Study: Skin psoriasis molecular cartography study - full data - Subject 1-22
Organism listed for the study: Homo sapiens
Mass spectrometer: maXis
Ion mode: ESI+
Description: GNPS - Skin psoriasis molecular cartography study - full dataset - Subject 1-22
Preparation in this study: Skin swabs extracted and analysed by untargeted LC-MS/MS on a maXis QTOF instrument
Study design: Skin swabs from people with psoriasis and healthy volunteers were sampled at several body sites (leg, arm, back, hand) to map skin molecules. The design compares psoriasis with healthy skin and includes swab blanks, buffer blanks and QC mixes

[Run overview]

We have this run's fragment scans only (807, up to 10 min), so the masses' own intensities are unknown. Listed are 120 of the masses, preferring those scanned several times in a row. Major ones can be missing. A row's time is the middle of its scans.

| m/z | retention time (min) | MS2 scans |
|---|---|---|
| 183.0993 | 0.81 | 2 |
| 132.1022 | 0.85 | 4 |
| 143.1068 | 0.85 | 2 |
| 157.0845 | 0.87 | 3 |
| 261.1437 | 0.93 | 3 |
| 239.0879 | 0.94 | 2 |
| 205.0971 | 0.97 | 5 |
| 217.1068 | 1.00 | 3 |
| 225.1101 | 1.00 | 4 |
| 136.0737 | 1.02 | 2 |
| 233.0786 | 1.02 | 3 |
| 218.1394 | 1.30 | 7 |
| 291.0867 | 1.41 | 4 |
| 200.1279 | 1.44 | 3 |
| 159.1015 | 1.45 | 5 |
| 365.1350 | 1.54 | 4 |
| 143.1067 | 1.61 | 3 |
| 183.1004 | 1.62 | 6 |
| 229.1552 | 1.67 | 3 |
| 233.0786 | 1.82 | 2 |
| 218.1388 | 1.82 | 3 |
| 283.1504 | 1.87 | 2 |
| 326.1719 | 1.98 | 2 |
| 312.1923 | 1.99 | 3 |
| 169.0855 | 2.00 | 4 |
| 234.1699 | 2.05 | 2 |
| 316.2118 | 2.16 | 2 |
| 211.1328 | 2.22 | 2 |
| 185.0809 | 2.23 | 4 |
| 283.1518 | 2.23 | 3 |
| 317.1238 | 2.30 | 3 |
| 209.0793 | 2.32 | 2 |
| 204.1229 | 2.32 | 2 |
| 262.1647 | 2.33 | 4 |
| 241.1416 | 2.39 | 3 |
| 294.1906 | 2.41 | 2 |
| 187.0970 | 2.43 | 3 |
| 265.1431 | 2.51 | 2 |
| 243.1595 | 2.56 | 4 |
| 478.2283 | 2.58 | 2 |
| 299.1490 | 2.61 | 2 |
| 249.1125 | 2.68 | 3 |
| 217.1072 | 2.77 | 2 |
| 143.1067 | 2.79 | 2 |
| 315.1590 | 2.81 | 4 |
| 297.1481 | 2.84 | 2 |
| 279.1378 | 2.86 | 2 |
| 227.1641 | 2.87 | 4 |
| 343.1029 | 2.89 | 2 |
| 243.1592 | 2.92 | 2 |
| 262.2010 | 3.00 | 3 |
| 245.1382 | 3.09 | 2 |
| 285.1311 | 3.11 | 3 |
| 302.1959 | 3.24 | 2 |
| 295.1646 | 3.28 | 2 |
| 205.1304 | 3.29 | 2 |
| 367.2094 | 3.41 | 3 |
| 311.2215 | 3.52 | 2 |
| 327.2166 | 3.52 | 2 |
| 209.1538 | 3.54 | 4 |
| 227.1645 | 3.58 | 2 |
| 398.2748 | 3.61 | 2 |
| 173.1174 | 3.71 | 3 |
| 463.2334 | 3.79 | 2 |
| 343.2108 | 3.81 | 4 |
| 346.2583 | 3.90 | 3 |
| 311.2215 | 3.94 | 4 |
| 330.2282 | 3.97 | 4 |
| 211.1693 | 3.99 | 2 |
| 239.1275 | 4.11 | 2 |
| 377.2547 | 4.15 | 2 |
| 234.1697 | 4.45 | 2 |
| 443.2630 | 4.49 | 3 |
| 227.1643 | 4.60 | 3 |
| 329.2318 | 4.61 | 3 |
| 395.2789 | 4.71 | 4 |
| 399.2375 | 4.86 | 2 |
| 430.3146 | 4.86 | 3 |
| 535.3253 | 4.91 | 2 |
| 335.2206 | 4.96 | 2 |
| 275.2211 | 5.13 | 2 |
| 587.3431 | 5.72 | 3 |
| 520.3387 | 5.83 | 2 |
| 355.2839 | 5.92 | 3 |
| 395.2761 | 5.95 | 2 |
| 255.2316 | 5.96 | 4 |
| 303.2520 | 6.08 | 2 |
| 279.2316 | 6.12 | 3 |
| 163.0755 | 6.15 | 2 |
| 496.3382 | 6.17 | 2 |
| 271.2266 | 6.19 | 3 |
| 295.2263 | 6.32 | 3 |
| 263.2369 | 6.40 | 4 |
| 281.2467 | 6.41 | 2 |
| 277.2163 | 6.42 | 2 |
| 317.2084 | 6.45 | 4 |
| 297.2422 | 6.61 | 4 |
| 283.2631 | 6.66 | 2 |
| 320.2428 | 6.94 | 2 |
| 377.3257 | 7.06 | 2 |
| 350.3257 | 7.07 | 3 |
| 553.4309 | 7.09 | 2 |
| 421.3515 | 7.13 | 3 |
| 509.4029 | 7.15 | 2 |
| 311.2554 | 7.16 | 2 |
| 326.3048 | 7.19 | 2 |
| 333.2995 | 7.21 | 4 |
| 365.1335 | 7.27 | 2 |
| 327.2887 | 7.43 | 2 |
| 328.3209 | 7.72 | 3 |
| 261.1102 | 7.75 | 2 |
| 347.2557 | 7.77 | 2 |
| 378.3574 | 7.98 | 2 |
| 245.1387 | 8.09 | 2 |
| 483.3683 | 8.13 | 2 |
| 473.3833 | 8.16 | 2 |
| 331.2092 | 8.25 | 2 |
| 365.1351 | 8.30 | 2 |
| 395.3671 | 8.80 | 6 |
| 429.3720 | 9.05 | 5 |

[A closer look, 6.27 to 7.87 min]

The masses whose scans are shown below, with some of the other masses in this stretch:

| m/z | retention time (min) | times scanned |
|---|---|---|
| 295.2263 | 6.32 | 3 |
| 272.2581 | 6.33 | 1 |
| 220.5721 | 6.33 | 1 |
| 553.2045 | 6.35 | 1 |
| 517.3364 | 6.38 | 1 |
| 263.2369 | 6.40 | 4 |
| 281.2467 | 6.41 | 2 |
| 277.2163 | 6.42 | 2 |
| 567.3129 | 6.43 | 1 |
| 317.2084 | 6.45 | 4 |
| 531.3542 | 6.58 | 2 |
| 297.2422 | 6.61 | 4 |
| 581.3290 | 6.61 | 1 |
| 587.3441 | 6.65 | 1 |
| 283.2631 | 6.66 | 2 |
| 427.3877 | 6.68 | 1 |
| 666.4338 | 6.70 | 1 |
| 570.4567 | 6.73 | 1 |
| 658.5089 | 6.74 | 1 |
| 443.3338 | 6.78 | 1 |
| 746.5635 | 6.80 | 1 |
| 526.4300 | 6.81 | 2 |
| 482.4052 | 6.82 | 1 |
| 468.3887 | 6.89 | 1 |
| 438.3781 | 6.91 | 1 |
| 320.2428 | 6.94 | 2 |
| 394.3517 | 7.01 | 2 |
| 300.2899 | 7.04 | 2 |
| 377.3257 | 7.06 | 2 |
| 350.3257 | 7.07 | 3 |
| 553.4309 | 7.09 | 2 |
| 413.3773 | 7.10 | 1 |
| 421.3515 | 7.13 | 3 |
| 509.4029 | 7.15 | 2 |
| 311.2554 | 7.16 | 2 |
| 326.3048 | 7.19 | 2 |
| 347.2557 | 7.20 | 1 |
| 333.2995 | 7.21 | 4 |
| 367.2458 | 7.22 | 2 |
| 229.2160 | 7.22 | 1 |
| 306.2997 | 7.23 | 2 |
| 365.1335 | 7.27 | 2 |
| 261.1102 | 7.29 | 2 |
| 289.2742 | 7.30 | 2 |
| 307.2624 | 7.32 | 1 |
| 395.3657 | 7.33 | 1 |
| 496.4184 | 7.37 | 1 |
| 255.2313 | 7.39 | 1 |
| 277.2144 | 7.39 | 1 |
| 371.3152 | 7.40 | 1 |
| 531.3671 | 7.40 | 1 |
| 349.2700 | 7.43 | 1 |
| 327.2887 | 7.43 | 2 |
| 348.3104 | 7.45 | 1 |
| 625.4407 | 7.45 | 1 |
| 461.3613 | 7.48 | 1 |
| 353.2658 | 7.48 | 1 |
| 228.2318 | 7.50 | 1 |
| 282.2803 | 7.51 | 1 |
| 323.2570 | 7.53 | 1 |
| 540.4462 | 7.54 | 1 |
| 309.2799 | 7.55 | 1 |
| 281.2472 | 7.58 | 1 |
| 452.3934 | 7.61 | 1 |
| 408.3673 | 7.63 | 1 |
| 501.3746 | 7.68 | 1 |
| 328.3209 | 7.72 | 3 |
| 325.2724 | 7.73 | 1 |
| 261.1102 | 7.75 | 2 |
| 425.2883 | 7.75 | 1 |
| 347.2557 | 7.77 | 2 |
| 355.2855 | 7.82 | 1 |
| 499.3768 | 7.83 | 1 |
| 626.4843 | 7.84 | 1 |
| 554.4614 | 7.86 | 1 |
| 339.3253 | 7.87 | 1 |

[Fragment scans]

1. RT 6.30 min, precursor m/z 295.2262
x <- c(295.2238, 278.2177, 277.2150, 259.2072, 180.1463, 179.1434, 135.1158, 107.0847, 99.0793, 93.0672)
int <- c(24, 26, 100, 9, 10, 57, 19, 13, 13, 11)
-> [M+H]+ of C18H30O3. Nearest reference: FA 18:3;O; the fit is partial. Compound class: fatty acid.
Annotated peaks:
99.0793 C6H11O+
107.0847 C8H11+
135.1158 C10H15+
179.1434 C12H19O+
277.2150 C18H29O2+ (loss of H2O)
295.2238 C18H31O3+ precursor

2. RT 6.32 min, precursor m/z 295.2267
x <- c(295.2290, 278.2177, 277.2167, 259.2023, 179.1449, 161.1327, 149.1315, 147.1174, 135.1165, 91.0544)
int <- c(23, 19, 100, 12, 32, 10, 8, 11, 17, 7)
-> Ion C18H31O3+, likely [M+H]+ of C18H30O3; structure open.
Annotated peaks:
91.0544 C7H7+
135.1165 C10H15+
147.1174 C11H15+
149.1315 C11H17+
161.1327 C12H17+
277.2167 C18H29O2+ (loss of H2O)
295.2290 C18H31O3+ precursor

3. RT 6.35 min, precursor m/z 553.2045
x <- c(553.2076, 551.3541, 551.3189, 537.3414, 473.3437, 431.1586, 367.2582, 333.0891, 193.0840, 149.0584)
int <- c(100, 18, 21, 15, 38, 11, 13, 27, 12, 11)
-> Unknown.

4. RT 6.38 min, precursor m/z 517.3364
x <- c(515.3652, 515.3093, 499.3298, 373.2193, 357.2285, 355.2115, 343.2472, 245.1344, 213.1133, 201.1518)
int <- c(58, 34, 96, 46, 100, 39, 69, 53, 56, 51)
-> No confident match or formula.

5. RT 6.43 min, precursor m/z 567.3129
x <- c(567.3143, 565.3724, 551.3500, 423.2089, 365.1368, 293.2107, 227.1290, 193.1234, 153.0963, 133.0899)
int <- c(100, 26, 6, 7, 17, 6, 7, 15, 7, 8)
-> Composition C28H48NaO10+; not identified further. This ion alone may not settle the call.

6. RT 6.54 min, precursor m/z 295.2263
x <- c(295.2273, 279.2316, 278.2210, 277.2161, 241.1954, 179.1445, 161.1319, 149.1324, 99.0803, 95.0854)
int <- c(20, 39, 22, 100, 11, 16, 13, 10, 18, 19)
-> Ion C18H31O3+, likely [M+H]+ of C18H30O3; structure open.
Annotated peaks:
95.0854 C7H11+
99.0803 C6H11O+
149.1324 C11H17+
161.1319 C12H17+
241.1954 C18H25+ (loss of 3 H2O)
277.2161 C18H29O2+ (loss of H2O)
295.2273 C18H31O3+ precursor

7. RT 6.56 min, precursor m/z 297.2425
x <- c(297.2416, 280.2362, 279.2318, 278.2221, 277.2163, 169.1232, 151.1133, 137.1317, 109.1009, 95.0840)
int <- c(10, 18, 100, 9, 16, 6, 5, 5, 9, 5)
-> Composition C18H33O3+; not identified further.
Annotated peaks:
109.1009 C8H13+
137.1317 C10H17+
169.1232 C10H17O2+
279.2318 C18H31O2+ (loss of H2O)
297.2416 C18H33O3+ precursor

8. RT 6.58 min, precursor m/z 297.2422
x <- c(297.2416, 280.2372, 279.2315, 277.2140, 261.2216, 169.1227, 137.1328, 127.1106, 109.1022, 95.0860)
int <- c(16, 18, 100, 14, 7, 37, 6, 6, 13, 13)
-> Composition C18H33O3+; not identified further.
Annotated peaks:
95.0860 C7H11+
109.1022 C8H13+
127.1106 C8H15O+
137.1328 C10H17+
169.1227 C10H17O2+
261.2216 C18H29O+ (loss of 2 H2O)
279.2315 C18H31O2+ (loss of H2O)
297.2416 C18H33O3+ precursor

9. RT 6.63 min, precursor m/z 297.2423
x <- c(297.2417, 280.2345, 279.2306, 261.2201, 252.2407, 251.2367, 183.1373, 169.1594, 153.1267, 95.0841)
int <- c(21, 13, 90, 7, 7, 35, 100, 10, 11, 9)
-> Composition C18H33O3+; not identified further.
Annotated peaks:
153.1267 C10H17O+
169.1594 C11H21O+
183.1373 C11H19O2+
251.2367 C17H31O+ (loss of CH2O2)
261.2201 C18H29O+ (loss of 2 H2O)
279.2306 C18H31O2+ (loss of H2O)
297.2417 C18H33O3+ precursor

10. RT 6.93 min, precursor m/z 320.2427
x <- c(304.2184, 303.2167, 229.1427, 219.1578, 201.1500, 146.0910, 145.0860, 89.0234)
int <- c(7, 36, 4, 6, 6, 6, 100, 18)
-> Ion C16H34NO5+, likely [M+NH4]+ of C16H30O5; structure open.
Annotated peaks:
89.0234 C3H5O3+
145.0860 C7H13O3+
219.1578 C11H23O4+
303.2167 C16H31O5+ (loss of NH3)

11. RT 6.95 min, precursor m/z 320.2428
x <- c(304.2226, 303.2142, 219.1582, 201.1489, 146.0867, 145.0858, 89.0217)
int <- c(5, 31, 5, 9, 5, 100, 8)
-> Ion C16H34NO5+, likely [M+NH4]+ of C16H30O5; structure open.
Annotated peaks:
145.0858 C7H13O3+
201.1489 C11H21O3+
219.1582 C11H23O4+
303.2142 C16H31O5+ (loss of NH3)

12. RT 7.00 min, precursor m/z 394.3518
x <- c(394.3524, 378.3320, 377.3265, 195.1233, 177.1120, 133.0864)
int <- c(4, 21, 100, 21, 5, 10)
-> Ion C21H48NO5+, likely [M+NH4]+ of C21H44O5; structure open. Likely class: Organooxygen compounds.
Possible structures for C21H44O5 [M+NH4]+ (probability):
2-[2-[2-(2-tridecoxyethoxy)ethoxy]ethoxy]ethanol, CCCCCCCCCCCCCOCCOCCOCCOCCO, p=0.25
2-[2-[2-[2-(11-methyldodecoxy)ethoxy]ethoxy]ethoxy]ethanol, CC(C)CCCCCCCCCCOCCOCCOCCOCCO, p=0.03
something else, p=0.72
Annotated peaks:
195.1233 C8H19O5+
377.3265 C21H45O5+ (loss of NH3)
394.3524 C21H48NO5+ precursor

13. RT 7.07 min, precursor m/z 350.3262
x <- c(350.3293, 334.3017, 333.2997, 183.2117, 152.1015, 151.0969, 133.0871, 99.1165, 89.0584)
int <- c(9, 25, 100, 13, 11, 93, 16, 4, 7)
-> Ion C19H44NO4+, likely [M+NH4]+ of C19H40O4; structure open.
Possible structures for C19H40O4 [M+NH4]+ (probability):
2-[2-(2-tridecoxyethoxy)ethoxy]ethanol, CCCCCCCCCCCCCOCCOCCOCCO, p=0.50
2-[2-[2-(11-methyldodecoxy)ethoxy]ethoxy]ethanol, CC(C)CCCCCCCCCCOCCOCCOCCO, p=0.08
something else, p=0.42
Annotated peaks:
99.1165 C7H15+
151.0969 C6H15O4+
183.2117 C13H27+
333.2997 C19H41O4+ (loss of NH3)
350.3293 C19H44NO4+ precursor

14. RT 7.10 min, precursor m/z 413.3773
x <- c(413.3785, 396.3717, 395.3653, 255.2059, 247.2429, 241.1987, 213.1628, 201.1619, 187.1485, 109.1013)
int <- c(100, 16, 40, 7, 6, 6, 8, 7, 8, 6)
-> Composition C29H49O+; not identified further. Likely class: Steroids and steroid derivatives.
Annotated peaks:
109.1013 C8H13+
187.1485 C14H19+
213.1628 C16H21+
247.2429 C18H31+
395.3653 C29H47+ (loss of H2O)
396.3717 C29H48+•
413.3785 C29H49O+ precursor

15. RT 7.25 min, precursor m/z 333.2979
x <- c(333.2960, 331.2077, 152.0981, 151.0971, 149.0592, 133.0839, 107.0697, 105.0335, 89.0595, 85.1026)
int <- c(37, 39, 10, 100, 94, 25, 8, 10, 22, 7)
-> Best ion formula, uncertain: C19H41O4+. This scan alone may not settle the call.

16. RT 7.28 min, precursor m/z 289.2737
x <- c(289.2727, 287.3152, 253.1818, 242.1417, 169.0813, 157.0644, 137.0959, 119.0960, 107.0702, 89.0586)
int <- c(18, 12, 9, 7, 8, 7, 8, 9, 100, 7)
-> Best ion formula, uncertain: C17H37O3+.
Annotated peaks:
107.0702 C4H11O3+
289.2727 C17H37O3+ precursor

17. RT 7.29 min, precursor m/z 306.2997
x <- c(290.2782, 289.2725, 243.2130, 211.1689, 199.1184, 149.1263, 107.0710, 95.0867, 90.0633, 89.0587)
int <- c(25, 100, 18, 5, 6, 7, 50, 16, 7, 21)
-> Best ion formula, uncertain: C17H40NO3+.
Annotated peaks:
107.0710 C4H11O3+
289.2725 C17H37O3+ (loss of NH3)

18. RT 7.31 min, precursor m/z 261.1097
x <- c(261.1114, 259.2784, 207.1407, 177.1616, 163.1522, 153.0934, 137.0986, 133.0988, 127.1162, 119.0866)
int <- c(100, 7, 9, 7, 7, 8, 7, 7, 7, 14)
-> Best ion formula, uncertain: C13H18NaO4+.

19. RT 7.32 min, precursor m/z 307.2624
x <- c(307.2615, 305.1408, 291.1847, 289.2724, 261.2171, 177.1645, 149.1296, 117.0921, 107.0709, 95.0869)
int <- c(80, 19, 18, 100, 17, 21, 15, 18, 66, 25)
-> Best ion formula, uncertain: C20H35O2+. Much of the strong signal is not assigned to this ion.

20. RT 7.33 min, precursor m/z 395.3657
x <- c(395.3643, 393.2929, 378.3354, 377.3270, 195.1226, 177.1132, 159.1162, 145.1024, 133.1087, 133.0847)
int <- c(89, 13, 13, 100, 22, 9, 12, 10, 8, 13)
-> Best ion formula, uncertain: C29H47+. This scan alone may not settle the call. Much of the strong signal is not assigned to this ion.

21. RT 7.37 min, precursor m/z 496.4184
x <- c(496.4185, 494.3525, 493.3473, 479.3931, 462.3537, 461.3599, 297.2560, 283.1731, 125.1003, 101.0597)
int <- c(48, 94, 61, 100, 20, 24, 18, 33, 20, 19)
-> Best ion formula, uncertain: C26H58NO7+. This scan alone may not settle the call. Much of the strong signal is not assigned to this ion.

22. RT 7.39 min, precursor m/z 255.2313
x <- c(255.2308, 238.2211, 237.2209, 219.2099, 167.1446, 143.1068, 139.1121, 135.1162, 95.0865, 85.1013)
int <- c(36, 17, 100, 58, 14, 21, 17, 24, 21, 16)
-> Probably FA 16:1, C16H30O2, as [M+H]+.
Annotated peaks:
85.1013 C6H13+
95.0865 C7H11+
135.1162 C10H15+
139.1121 C9H15O+
143.1068 C8H15O2+
219.2099 C16H27+ (loss of 2 H2O)
237.2209 C16H29O+ (loss of H2O)
255.2308 C16H31O2+ precursor

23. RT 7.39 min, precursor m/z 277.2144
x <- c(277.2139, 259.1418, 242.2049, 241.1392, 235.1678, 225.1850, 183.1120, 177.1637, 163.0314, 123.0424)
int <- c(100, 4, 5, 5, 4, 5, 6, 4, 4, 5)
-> Appears at about the same time as scan 22, and the two masses fit one molecule, C16H30O2, as [M+H]+ there and [M+Na]+ here. So this ion is probably C16H30NaO2+.

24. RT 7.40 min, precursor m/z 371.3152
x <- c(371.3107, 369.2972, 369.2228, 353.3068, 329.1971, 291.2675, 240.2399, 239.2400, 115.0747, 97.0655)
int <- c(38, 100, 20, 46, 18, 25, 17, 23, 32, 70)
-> Composition C22H43O4+; not identified further.

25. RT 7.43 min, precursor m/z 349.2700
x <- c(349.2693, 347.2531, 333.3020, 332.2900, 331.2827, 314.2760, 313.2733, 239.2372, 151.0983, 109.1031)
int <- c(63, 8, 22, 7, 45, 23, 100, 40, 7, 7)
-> Composition C20H38NaO3+; not identified further. This ion alone may not settle the call.
Annotated peaks:
239.2372 C16H31O+
313.2733 C19H37O3+ (loss of CHNa)
349.2693 C20H38NaO3+ precursor

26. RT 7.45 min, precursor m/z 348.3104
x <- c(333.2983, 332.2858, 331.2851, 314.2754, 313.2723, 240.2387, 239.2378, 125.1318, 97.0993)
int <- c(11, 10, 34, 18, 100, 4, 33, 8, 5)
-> Probably MG 16:0, C19H38O4, as [M+NH4]+.
Annotated peaks:
125.1318 C9H17+
239.2378 C16H31O+
313.2723 C19H37O3+ (loss of H2O + NH3)
331.2851 C19H39O4+ (loss of NH3)

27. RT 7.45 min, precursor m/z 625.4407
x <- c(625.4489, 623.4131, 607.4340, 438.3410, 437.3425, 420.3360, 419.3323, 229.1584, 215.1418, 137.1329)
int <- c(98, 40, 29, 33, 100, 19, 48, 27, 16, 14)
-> Best ion formula, uncertain: C39H61O6+. This scan alone may not settle the call.
Possible structures for C39H60O6 [M+H]+ (probability):
CCCC(=O)OC1CCC2(C)C(CCC3(C)C2CC=C2C4CC(C)(C)CC(OC(=O)C=C(C)C)C4(C(=O)O)CCC23C)C1(C)C, p=0.13
CC=C(C)C(=O)OC1CC(C)(C)CC2C3=CCC4C5(C)CCC(OC(=O)CCC)C(C)(C)C5CCC4(C)C3(C)CCC12C(=O)O, p=0.12
CC(C)=CC(=O)OC1CC(C)(C)CC2C3=CCC4C5(C)CCC(OC(=O)C(C)C)C(C)(C)C5CCC4(C)C3(C)CCC12C(=O)O, p=0.08
CC=C(C)C(=O)OC1CC(C)(C)CC2C3=CCC4C5(C)CCC(OC(=O)C(C)C)C(C)(C)C5CCC4(C)C3(C)CCC12C(=O)O, p=0.07
something else, p=0.60
Annotated peaks:
137.1329 C10H17+
215.1418 C15H19O+
229.1584 C16H21O+
419.3323 C30H43O+
437.3425 C30H45O2+
607.4340 C39H59O5+ (loss of H2O)
625.4489 C39H61O6+ precursor

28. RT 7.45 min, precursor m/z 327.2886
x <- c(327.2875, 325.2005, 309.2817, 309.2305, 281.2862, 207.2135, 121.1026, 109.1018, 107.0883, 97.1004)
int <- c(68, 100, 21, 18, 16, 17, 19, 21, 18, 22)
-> Best ion formula, uncertain: C20H39O3+. Much of the strong signal is not assigned to this ion.

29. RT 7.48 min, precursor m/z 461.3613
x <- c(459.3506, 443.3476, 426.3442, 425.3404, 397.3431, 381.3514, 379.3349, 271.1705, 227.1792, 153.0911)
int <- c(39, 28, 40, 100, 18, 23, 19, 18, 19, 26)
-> Ion C29H49O4+, likely [M+H]+ of C29H48O4; structure open.
Annotated peaks:
153.0911 C9H13O2+
227.1792 C17H23+
379.3349 C28H43+
381.3514 C28H45+ (loss of CH4O4)
397.3431 C28H45O+ (loss of CH2O2 + H2O)
425.3404 C29H45O2+ (loss of 2 H2O)

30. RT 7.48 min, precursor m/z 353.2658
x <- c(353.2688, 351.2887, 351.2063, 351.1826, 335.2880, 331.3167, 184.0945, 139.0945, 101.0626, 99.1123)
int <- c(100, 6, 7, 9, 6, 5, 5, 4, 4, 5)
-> Elutes with scan 26, and the two masses fit one molecule, C19H38O4, as [M+NH4]+ there and [M+Na]+ here. So this ion is probably C19H38NaO4+.

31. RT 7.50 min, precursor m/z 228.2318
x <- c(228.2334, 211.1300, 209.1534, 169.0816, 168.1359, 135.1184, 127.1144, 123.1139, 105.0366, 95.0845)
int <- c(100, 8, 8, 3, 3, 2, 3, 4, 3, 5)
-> Best ion formula, uncertain: C14H30NO+.

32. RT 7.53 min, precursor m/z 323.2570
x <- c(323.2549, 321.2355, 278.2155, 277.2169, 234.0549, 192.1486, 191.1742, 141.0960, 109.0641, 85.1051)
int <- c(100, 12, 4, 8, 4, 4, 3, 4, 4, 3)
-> Best ion formula, uncertain: C20H35O3+.

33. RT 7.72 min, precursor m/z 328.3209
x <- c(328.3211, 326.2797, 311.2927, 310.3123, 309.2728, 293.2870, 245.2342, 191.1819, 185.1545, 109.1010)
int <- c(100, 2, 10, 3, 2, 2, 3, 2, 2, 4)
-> Composition C20H42NO2+; not identified further.
Possible structures for C20H41NO2 [M+H]+ (probability):
NAE 18:0, CCCCCCCCCCCCCCCCCC(=O)NCCO, p=0.12
something else, p=0.88
Annotated peaks:
109.1010 C8H13+
185.1545 C11H21O2+
310.3123 C20H40NO+ (loss of H2O)
311.2927 C20H39O2+ (loss of NH3)
328.3211 C20H42NO2+ precursor

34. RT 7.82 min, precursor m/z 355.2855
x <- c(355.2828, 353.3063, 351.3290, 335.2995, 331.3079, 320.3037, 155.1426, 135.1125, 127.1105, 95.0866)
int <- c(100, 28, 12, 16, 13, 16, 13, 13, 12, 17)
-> Low-mass fragments fit 95.0866 C7H11+.

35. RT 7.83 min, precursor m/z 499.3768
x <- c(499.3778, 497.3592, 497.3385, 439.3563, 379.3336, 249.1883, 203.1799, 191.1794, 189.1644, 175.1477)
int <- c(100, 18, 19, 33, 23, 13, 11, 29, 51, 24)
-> Composition C32H51O4+; not identified further.
Annotated peaks:
175.1477 C13H19+
189.1644 C14H21+
191.1794 C14H23+
203.1799 C15H23+
379.3336 C28H43+
439.3563 C30H47O2+ (loss of C2H4O2)
499.3778 C32H51O4+ precursor

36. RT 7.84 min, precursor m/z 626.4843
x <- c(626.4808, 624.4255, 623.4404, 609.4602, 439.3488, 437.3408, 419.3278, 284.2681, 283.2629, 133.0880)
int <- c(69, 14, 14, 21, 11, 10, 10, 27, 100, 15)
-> Mass differences fit NH3 to 609.4602.

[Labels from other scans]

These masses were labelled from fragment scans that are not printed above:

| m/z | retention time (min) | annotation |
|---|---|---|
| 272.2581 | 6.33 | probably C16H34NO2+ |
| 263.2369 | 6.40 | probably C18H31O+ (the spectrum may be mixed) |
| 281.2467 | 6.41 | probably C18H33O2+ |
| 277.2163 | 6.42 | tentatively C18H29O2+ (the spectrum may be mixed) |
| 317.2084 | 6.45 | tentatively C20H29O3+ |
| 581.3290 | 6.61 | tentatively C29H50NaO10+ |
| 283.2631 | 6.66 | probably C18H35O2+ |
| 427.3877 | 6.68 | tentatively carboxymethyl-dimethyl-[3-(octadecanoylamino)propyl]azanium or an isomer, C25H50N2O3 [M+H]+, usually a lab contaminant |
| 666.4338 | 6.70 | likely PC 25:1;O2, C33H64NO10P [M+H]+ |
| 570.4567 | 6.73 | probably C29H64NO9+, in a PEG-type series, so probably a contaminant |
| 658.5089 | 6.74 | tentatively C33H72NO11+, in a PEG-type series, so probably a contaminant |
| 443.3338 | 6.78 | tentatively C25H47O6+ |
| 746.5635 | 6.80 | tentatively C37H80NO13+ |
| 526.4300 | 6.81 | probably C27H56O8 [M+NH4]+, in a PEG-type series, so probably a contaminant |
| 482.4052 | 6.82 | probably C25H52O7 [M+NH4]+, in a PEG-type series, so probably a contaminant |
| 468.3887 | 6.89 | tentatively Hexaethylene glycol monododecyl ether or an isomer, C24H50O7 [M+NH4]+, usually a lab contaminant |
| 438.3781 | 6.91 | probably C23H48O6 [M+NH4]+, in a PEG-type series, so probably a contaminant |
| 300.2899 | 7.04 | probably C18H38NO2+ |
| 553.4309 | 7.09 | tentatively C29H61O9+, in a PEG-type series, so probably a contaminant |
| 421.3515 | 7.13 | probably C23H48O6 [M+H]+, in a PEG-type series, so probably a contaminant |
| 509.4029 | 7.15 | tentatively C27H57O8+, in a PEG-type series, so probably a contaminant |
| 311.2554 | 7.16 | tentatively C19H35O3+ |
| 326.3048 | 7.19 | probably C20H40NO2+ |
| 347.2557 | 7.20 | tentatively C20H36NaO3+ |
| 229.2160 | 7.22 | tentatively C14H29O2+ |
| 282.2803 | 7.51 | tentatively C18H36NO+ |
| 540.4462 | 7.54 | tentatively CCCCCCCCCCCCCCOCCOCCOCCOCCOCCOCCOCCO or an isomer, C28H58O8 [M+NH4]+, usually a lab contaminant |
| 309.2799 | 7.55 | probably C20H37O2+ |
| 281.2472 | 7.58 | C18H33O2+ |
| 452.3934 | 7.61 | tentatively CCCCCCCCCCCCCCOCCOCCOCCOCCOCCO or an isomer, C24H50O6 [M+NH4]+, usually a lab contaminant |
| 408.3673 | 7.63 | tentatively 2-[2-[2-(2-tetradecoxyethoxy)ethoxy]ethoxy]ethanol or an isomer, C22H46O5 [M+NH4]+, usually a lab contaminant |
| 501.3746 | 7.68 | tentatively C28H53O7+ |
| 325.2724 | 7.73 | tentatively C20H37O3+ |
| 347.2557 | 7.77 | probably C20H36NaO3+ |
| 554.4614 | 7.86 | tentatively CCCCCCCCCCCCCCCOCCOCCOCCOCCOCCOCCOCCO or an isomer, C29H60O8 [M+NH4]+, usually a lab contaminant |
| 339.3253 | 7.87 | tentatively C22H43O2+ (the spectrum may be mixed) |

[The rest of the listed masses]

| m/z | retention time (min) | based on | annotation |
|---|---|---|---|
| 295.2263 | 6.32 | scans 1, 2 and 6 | tentatively FA 18:3;O or an isomer, C18H30O3 [M+H]+ |
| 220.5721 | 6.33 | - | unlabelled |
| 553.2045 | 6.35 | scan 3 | unlabelled |
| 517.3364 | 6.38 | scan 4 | unlabelled |
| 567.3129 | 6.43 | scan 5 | probably C28H48NaO10+ |
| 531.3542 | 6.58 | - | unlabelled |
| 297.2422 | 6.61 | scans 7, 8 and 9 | C18H33O3+ |
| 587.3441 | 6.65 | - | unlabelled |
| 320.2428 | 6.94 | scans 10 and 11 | probably C16H30O5 [M+NH4]+ |
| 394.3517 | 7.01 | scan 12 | probably C21H44O5 [M+NH4]+, in a PEG-type series, so probably a contaminant |
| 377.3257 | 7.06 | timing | probably [M+H]+ of the molecule that gives 394.3517 (C21H44O5), in a PEG-type series, so probably a contaminant |
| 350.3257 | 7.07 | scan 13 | probably C19H40O4 [M+NH4]+, in a PEG-type series, so probably a contaminant |
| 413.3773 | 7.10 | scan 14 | C29H49O+ |
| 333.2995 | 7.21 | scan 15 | tentatively C19H41O4+, in a PEG-type series, so probably a contaminant |
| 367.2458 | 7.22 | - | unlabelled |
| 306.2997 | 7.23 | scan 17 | tentatively C17H40NO3+, in a PEG-type series, so probably a contaminant |
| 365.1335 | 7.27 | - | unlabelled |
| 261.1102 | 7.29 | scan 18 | tentatively C13H18NaO4+ |
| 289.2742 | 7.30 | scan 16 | tentatively C17H37O3+, in a PEG-type series, so probably a contaminant |
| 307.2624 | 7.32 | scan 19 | tentatively C20H35O2+ (the spectrum may be mixed) |
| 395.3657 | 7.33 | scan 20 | tentatively C29H47+ (the spectrum may be mixed) |
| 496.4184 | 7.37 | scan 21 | tentatively C26H58NO7+ (the spectrum may be mixed) |
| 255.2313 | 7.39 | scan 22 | likely FA 16:1, C16H30O2 [M+H]+ |
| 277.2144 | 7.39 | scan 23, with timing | probably [M+Na]+ of the molecule that gives 255.2313 (likely FA 16:1) |
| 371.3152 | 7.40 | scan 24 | probably C22H43O4+ |
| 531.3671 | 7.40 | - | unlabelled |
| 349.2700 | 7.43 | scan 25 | probably C20H38NaO3+ |
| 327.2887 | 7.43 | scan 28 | tentatively C20H39O3+ (the spectrum may be mixed) |
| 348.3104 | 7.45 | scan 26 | likely MG 16:0, C19H38O4 [M+NH4]+ |
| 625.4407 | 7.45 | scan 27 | tentatively C39H61O6+ |
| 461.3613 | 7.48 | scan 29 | probably C29H48O4 [M+H]+ |
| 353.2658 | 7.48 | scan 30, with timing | probably [M+Na]+ of the molecule that gives 348.3104 (likely MG 16:0) |
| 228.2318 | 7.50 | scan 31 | tentatively C14H30NO+ |
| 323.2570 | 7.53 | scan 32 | tentatively C20H35O3+ |
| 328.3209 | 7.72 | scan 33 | C20H42NO2+ |
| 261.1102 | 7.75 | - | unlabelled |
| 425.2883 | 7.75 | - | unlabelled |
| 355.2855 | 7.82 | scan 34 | unlabelled |
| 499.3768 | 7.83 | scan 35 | C32H51O4+ |
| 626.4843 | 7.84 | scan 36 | unlabelled |

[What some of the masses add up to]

- At 7.01 min, 2 masses probably come from one molecule, C21H44O5, in a PEG-type series, so probably a contaminant: 394.3517 [M+NH4]+ and 377.3257 [M+H]+.
- At 7.39 min, 2 masses probably come from one molecule, likely FA 16:1 (C16H30O2): 255.2313 [M+H]+ and 277.2144 [M+Na]+.
- At 7.45 min, 2 masses probably come from one molecule, likely MG 16:0 (C19H38O4): 348.3104 [M+NH4]+ and 353.2658 [M+Na]+.